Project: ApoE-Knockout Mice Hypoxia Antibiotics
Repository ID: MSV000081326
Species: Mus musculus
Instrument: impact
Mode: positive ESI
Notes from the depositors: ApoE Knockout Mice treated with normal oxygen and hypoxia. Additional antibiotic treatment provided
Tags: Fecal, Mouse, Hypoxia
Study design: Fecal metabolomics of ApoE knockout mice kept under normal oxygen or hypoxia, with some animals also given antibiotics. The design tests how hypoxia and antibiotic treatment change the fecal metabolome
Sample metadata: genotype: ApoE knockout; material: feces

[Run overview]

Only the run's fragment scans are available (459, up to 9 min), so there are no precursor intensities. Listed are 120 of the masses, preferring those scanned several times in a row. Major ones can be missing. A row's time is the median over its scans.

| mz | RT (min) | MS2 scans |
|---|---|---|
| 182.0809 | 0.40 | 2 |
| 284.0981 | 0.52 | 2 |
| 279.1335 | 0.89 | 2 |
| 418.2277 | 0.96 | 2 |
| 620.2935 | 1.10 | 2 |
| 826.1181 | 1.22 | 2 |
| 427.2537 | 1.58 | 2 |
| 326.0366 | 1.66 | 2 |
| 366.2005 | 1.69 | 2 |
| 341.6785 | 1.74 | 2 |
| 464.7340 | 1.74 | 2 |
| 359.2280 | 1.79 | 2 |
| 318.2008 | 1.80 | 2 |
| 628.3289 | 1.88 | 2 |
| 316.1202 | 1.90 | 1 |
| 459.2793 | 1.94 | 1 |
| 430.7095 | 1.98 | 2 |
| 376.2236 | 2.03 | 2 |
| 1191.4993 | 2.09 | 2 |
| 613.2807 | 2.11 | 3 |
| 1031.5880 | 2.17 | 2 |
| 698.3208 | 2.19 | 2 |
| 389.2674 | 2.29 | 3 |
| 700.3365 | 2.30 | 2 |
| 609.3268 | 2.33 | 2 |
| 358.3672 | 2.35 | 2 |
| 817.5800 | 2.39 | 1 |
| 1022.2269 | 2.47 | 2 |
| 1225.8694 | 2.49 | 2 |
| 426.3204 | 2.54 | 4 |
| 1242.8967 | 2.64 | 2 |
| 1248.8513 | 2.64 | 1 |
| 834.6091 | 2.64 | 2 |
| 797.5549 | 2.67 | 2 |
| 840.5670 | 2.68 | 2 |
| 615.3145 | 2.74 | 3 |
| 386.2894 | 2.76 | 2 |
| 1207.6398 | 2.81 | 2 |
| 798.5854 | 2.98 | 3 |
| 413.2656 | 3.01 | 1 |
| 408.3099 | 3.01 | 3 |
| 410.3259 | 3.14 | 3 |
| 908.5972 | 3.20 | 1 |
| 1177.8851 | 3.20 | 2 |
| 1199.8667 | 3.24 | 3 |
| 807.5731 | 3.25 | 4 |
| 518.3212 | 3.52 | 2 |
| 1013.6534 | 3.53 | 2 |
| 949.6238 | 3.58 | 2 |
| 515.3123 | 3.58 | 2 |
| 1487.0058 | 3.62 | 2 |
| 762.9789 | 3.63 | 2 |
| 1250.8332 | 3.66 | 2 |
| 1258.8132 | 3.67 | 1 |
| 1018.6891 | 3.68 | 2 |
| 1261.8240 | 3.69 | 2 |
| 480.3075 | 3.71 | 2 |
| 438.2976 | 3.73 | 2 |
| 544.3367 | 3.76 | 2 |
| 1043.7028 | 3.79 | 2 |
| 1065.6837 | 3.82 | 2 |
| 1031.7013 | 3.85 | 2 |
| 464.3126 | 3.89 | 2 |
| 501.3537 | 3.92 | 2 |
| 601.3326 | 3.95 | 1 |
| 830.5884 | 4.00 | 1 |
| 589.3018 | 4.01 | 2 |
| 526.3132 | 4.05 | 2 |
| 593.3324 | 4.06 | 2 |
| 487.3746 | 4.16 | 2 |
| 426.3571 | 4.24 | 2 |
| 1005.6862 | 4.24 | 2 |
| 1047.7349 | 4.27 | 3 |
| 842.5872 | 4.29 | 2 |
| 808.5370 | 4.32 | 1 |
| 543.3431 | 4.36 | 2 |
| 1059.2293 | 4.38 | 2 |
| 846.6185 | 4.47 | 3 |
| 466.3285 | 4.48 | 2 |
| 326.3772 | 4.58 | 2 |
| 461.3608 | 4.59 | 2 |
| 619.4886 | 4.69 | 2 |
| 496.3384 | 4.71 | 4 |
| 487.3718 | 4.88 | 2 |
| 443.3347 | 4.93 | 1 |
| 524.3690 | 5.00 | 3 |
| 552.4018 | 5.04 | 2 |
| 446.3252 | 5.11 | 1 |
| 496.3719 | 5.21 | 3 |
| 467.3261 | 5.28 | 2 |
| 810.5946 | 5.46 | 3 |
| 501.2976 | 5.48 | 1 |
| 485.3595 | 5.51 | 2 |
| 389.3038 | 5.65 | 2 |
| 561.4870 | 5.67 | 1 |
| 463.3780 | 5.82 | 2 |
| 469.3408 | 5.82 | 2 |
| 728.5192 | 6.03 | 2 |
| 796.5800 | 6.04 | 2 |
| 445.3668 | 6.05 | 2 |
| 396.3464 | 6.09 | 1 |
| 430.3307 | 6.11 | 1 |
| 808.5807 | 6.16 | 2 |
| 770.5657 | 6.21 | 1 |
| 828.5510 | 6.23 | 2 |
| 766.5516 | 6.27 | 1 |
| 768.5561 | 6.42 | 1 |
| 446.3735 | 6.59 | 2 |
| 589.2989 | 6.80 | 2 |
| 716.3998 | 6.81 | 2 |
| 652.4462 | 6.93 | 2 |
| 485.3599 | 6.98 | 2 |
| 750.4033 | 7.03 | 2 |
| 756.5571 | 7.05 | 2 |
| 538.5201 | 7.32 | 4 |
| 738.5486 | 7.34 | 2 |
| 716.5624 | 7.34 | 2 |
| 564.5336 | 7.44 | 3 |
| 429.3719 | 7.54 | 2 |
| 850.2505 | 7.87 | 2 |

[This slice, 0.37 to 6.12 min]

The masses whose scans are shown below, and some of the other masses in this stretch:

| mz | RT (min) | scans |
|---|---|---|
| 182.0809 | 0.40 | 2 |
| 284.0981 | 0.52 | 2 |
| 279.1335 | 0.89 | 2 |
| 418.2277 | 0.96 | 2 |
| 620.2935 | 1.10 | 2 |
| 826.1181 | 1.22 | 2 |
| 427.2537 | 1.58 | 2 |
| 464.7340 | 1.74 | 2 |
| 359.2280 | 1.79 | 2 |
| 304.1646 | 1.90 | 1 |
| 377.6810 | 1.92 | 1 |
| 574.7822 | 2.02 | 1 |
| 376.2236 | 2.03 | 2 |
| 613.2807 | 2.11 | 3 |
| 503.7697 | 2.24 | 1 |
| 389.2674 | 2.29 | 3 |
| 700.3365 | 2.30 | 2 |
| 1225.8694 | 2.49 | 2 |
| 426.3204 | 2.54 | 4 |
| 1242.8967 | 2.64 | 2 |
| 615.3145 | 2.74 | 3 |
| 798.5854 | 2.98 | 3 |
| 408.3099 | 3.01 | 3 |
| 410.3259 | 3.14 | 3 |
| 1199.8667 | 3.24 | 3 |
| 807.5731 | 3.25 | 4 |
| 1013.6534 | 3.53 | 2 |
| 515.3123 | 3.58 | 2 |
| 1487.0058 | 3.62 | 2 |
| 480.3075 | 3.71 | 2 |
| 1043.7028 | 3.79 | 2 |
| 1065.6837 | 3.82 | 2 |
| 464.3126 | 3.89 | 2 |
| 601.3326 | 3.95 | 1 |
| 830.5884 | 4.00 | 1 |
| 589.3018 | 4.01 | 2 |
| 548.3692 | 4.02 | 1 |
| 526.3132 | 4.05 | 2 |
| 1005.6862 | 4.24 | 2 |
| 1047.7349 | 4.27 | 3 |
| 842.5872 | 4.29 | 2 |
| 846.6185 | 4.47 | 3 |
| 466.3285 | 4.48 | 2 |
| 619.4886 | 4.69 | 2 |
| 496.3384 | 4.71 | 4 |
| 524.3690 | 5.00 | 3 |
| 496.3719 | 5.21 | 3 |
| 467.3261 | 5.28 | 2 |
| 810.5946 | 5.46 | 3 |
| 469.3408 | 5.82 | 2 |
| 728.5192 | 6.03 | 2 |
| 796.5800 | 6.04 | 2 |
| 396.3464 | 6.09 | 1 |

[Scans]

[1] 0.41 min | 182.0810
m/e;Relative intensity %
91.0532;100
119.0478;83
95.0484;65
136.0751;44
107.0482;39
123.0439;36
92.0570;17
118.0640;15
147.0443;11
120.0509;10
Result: Tentatively Tyrosine, NC(Cc1ccc(O)cc1)C(=O)O (C9H11NO3, [M+H]+). Likely class: Carboxylic acids and derivatives.
Annotated peaks: 147.0443 = C9H7O2+ (loss of H2O + NH3); 136.0751 = C8H10NO+ (loss of CH2O2); 123.0439 = C7H7O2+ (loss of C2H5NO); 119.0478 = C8H7O+ (loss of CH5NO2); 118.0640 = C8H8N+ (loss of CH2O2 + H2O); 107.0482 = C7H7O+ (loss of C2H5NO2); 95.0484 = C6H7O+ (loss of C3H5NO2); 91.0532 = C7H7+ (loss of C2H5NO3)
Chance of each structure for C9H11NO3 [M+H]+: Tyrosine, NC(Cc1ccc(O)cc1)C(=O)O 0.61; other 0.39

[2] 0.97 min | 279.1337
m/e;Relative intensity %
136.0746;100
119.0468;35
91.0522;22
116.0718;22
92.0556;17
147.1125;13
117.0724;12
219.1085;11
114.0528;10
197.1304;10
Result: Likely formula C14H18N2O4 ([M+H]+, ion C14H19N2O4+).

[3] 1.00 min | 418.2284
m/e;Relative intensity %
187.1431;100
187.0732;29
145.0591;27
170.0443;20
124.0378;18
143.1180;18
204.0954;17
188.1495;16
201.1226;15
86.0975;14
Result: Small ions: 143.1180 C7H15N2O+. No confident formula. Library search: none.

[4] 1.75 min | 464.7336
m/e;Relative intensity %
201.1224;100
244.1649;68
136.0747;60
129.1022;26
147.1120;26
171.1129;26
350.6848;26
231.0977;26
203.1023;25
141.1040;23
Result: Small ions: 147.1120 C6H15N2O2+, 129.1022 C6H13N2O+. No confident formula. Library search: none.

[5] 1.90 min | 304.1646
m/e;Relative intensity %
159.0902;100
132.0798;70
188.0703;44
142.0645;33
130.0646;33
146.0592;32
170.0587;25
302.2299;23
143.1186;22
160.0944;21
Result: Likely formula C16H21N3O3 ([M+H]+, ion C16H22N3O3+).
Annotated peaks: 188.0703 = C11H10NO2+; 170.0587 = C11H8NO+; 159.0902 = C10H11N2+; 146.0592 = C9H8NO+; 142.0645 = C10H8N+; 132.0798 = C9H10N+; 130.0646 = C9H8N+
Chance of each structure for C16H21N3O3 [M+H]+: tryptophylvaline, CC(C)C(NC(=O)C(N)Cc1c[nH]c2ccccc12)C(=O)O 0.15; 2-(2-aminopentanoylamino)-3-(1H-indol-3-yl)propanoic acid, CCCC(N)C(=O)NC(Cc1c[nH]c2ccccc12)C(=O)O 0.10; Val-trp, CC(C)C(N)C(=O)NC(Cc1c[nH]c2ccccc12)C(=O)O 0.08; other 0.67

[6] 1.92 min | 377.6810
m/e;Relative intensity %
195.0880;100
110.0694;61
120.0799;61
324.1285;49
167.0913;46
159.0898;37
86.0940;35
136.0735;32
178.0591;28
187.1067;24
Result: Small ions: 120.0799 C8H10N+. Commonly read as 120.0799 (phenylalanine immonium), though other structures fit. No confident formula. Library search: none.

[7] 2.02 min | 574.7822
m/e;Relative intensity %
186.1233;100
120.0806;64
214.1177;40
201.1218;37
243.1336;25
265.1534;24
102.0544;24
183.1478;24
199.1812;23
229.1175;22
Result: Small ions: 120.0806 C8H10N+, 102.0544 C4H8NO2+. Commonly read as 120.0806 (phenylalanine immonium), though other structures fit. No confident formula. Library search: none.

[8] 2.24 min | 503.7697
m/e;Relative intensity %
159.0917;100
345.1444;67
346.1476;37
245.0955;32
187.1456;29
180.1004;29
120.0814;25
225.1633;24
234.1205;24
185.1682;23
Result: No confident formula. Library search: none.

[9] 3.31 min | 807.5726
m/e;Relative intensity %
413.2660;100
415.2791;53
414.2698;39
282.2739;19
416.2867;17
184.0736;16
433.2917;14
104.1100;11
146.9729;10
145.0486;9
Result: Tentative composition C48H80NaO8+.
Annotated peaks: 416.2867 = C24H41NaO4+•; 415.2791 = C24H40NaO4+; 145.0486 = C6H9O4+

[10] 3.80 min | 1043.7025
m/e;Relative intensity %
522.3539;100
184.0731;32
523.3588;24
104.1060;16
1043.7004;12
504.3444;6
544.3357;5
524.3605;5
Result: Composition C52H105N2O14P2+; not identified further. Some main peaks are unassigned, so the spectrum may be mixed.

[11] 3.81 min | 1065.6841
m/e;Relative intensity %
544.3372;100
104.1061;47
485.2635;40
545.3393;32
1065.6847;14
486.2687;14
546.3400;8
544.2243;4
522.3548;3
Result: Composition C52H104N2NaO14P2+; not identified further. Some main peaks are unassigned, so the spectrum may be mixed.

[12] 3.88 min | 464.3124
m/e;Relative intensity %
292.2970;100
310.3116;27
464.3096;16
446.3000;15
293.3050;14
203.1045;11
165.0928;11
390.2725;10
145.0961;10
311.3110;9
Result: Composition C23H47NO6P+; not identified further.

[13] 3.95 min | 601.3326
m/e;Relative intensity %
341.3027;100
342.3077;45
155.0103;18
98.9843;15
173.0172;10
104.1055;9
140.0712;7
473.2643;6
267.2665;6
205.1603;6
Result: Probably LPI 18:0, C27H53O12P, as [M+H]+. A better scan would help confirm this.
Annotated peaks: 473.2643 = C24H42O7P+; 341.3027 = C21H41O3+; 267.2665 = C18H35O+; 155.0103 = C3H8O5P+; 98.9843 = H4O4P+

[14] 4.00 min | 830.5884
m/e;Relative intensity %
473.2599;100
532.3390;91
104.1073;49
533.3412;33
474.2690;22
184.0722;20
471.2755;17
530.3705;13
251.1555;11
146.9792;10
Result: Tentative composition C45H85NO10P+.
Annotated peaks: 532.3390 = C27H51NO7P+; 184.0722 = C5H15NO4P+; 146.9792 = C3HNO6+•; 104.1073 = C5H14NO+

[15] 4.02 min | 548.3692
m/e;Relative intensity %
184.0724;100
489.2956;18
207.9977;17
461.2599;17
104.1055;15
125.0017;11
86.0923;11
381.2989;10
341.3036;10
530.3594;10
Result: Probably LPC 20:2, C28H54NO7P, as [M+H]+.
Annotated peaks: 530.3594 = C28H53NO6P+ (loss of H2O); 489.2956 = C25H46O7P+ (loss of C3H9N); 381.2989 = C23H41O4+; 341.3036 = C21H41O3+; 184.0724 = C5H15NO4P+

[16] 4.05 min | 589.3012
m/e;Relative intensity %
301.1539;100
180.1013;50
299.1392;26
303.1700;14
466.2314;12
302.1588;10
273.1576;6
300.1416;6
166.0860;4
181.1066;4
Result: Likely formula C33H40N4O6 ([M+H]+, ion C33H41N4O6+).
Annotated peaks: 466.2314 = C26H32N3O5+; 303.1700 = C17H23N2O3+; 301.1539 = C17H21N2O3+; 299.1392 = C17H19N2O3+; 273.1576 = C16H21N2O2+; 180.1013 = C10H14NO2+

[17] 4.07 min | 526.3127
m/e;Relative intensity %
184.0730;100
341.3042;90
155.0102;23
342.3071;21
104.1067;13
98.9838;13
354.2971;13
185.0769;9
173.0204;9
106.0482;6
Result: Tentatively the lipid LPS 18:0 (C24H48NO9P, [M+H]+).
Annotated peaks: 354.2971 = C21H40NO3+; 341.3042 = C21H41O3+; 184.0730 = C5H15NO4P+; 173.0204 = C3H10O6P+; 155.0102 = C3H8O5P+; 104.1067 = C5H14NO+; 98.9838 = H4O4P+

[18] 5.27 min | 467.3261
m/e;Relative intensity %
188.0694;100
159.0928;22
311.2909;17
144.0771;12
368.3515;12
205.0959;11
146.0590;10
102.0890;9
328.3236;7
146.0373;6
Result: Probably FA 18:2 amide of tryptophan, C29H42N2O3, as [M+H]+. A better scan would help confirm this.
Annotated peaks: 205.0959 = C11H13N2O2+; 188.0694 = C11H10NO2+; 146.0590 = C9H8NO+

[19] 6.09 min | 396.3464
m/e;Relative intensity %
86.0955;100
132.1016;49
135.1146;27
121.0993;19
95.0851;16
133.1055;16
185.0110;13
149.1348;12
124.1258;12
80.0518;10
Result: Probably FA 18:1 amide of leucine, C24H45NO3, as [M+H]+.
Annotated peaks: 132.1016 = C6H14NO2+; 95.0851 = C7H11+; 86.0955 = C5H12N+

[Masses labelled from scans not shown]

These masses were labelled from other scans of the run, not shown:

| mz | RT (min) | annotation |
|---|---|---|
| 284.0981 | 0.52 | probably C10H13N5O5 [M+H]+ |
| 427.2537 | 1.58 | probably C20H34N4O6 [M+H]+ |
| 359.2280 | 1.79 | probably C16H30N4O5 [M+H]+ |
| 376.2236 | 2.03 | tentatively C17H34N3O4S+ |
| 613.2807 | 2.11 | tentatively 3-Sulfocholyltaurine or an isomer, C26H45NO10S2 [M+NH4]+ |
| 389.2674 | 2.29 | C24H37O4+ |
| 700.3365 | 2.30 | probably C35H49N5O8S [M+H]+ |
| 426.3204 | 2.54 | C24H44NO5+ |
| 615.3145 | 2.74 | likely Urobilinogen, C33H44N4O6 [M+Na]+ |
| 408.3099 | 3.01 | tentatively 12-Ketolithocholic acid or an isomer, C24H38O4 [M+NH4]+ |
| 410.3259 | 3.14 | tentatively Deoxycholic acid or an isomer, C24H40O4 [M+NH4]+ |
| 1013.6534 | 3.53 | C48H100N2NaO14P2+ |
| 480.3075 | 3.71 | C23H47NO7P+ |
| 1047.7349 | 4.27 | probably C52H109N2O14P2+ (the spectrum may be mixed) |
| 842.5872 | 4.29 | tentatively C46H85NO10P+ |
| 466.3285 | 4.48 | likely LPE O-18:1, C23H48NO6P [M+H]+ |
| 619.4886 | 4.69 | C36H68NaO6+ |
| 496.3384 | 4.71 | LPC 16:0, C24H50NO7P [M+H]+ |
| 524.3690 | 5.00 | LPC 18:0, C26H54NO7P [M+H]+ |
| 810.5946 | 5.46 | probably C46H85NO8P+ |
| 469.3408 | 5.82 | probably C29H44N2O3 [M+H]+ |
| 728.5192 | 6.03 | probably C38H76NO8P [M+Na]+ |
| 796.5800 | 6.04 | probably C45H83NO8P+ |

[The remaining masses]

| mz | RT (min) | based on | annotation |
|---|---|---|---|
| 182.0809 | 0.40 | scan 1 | tentatively Tyrosine, C9H11NO3 [M+H]+ |
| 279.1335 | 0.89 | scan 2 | probably C14H18N2O4 [M+H]+ |
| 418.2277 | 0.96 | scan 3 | unknown |
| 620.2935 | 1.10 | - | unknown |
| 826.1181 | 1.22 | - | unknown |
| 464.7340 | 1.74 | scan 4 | unknown |
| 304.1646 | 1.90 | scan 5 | probably C16H21N3O3 [M+H]+ |
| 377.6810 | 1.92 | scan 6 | unknown |
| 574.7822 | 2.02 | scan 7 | unknown |
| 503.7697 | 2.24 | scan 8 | unknown |
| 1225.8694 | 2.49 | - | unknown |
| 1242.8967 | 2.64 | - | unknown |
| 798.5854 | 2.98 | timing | probably [2M+NH4]+ of the molecule that gives 408.3099 (tentatively 12-Ketolithocholic acid or an isomer) |
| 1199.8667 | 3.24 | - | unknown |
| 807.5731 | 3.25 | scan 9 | tentatively C48H80NaO8+ |
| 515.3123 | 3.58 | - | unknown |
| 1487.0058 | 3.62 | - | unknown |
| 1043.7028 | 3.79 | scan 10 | probably C52H105N2O14P2+ (the spectrum may be mixed) |
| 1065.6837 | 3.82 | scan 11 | probably C52H104N2NaO14P2+ (the spectrum may be mixed) |
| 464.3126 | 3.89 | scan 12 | probably C23H47NO6P+ |
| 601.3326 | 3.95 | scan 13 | likely LPI 18:0, C27H53O12P [M+H]+ |
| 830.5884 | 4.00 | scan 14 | tentatively C45H85NO10P+ |
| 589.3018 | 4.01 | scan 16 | probably C33H40N4O6 [M+H]+ |
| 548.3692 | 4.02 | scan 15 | likely LPC 20:2, C28H54NO7P [M+H]+ |
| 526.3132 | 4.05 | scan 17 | tentatively LPS 18:0, C24H48NO9P [M+H]+ |
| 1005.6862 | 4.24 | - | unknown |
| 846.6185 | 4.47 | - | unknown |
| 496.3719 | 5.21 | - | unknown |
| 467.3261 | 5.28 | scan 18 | likely FA 18:2 amide of tryptophan, C29H42N2O3 [M+H]+ |
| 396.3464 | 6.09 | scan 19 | likely FA 18:1 amide of leucine, C24H45NO3 [M+H]+ |

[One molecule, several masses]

- At 3.01 min, 2 masses probably come from one molecule, tentatively 12-Ketolithocholic acid or an isomer (C24H38O4): 408.3099 [M+NH4]+ and 798.5854 [2M+NH4]+.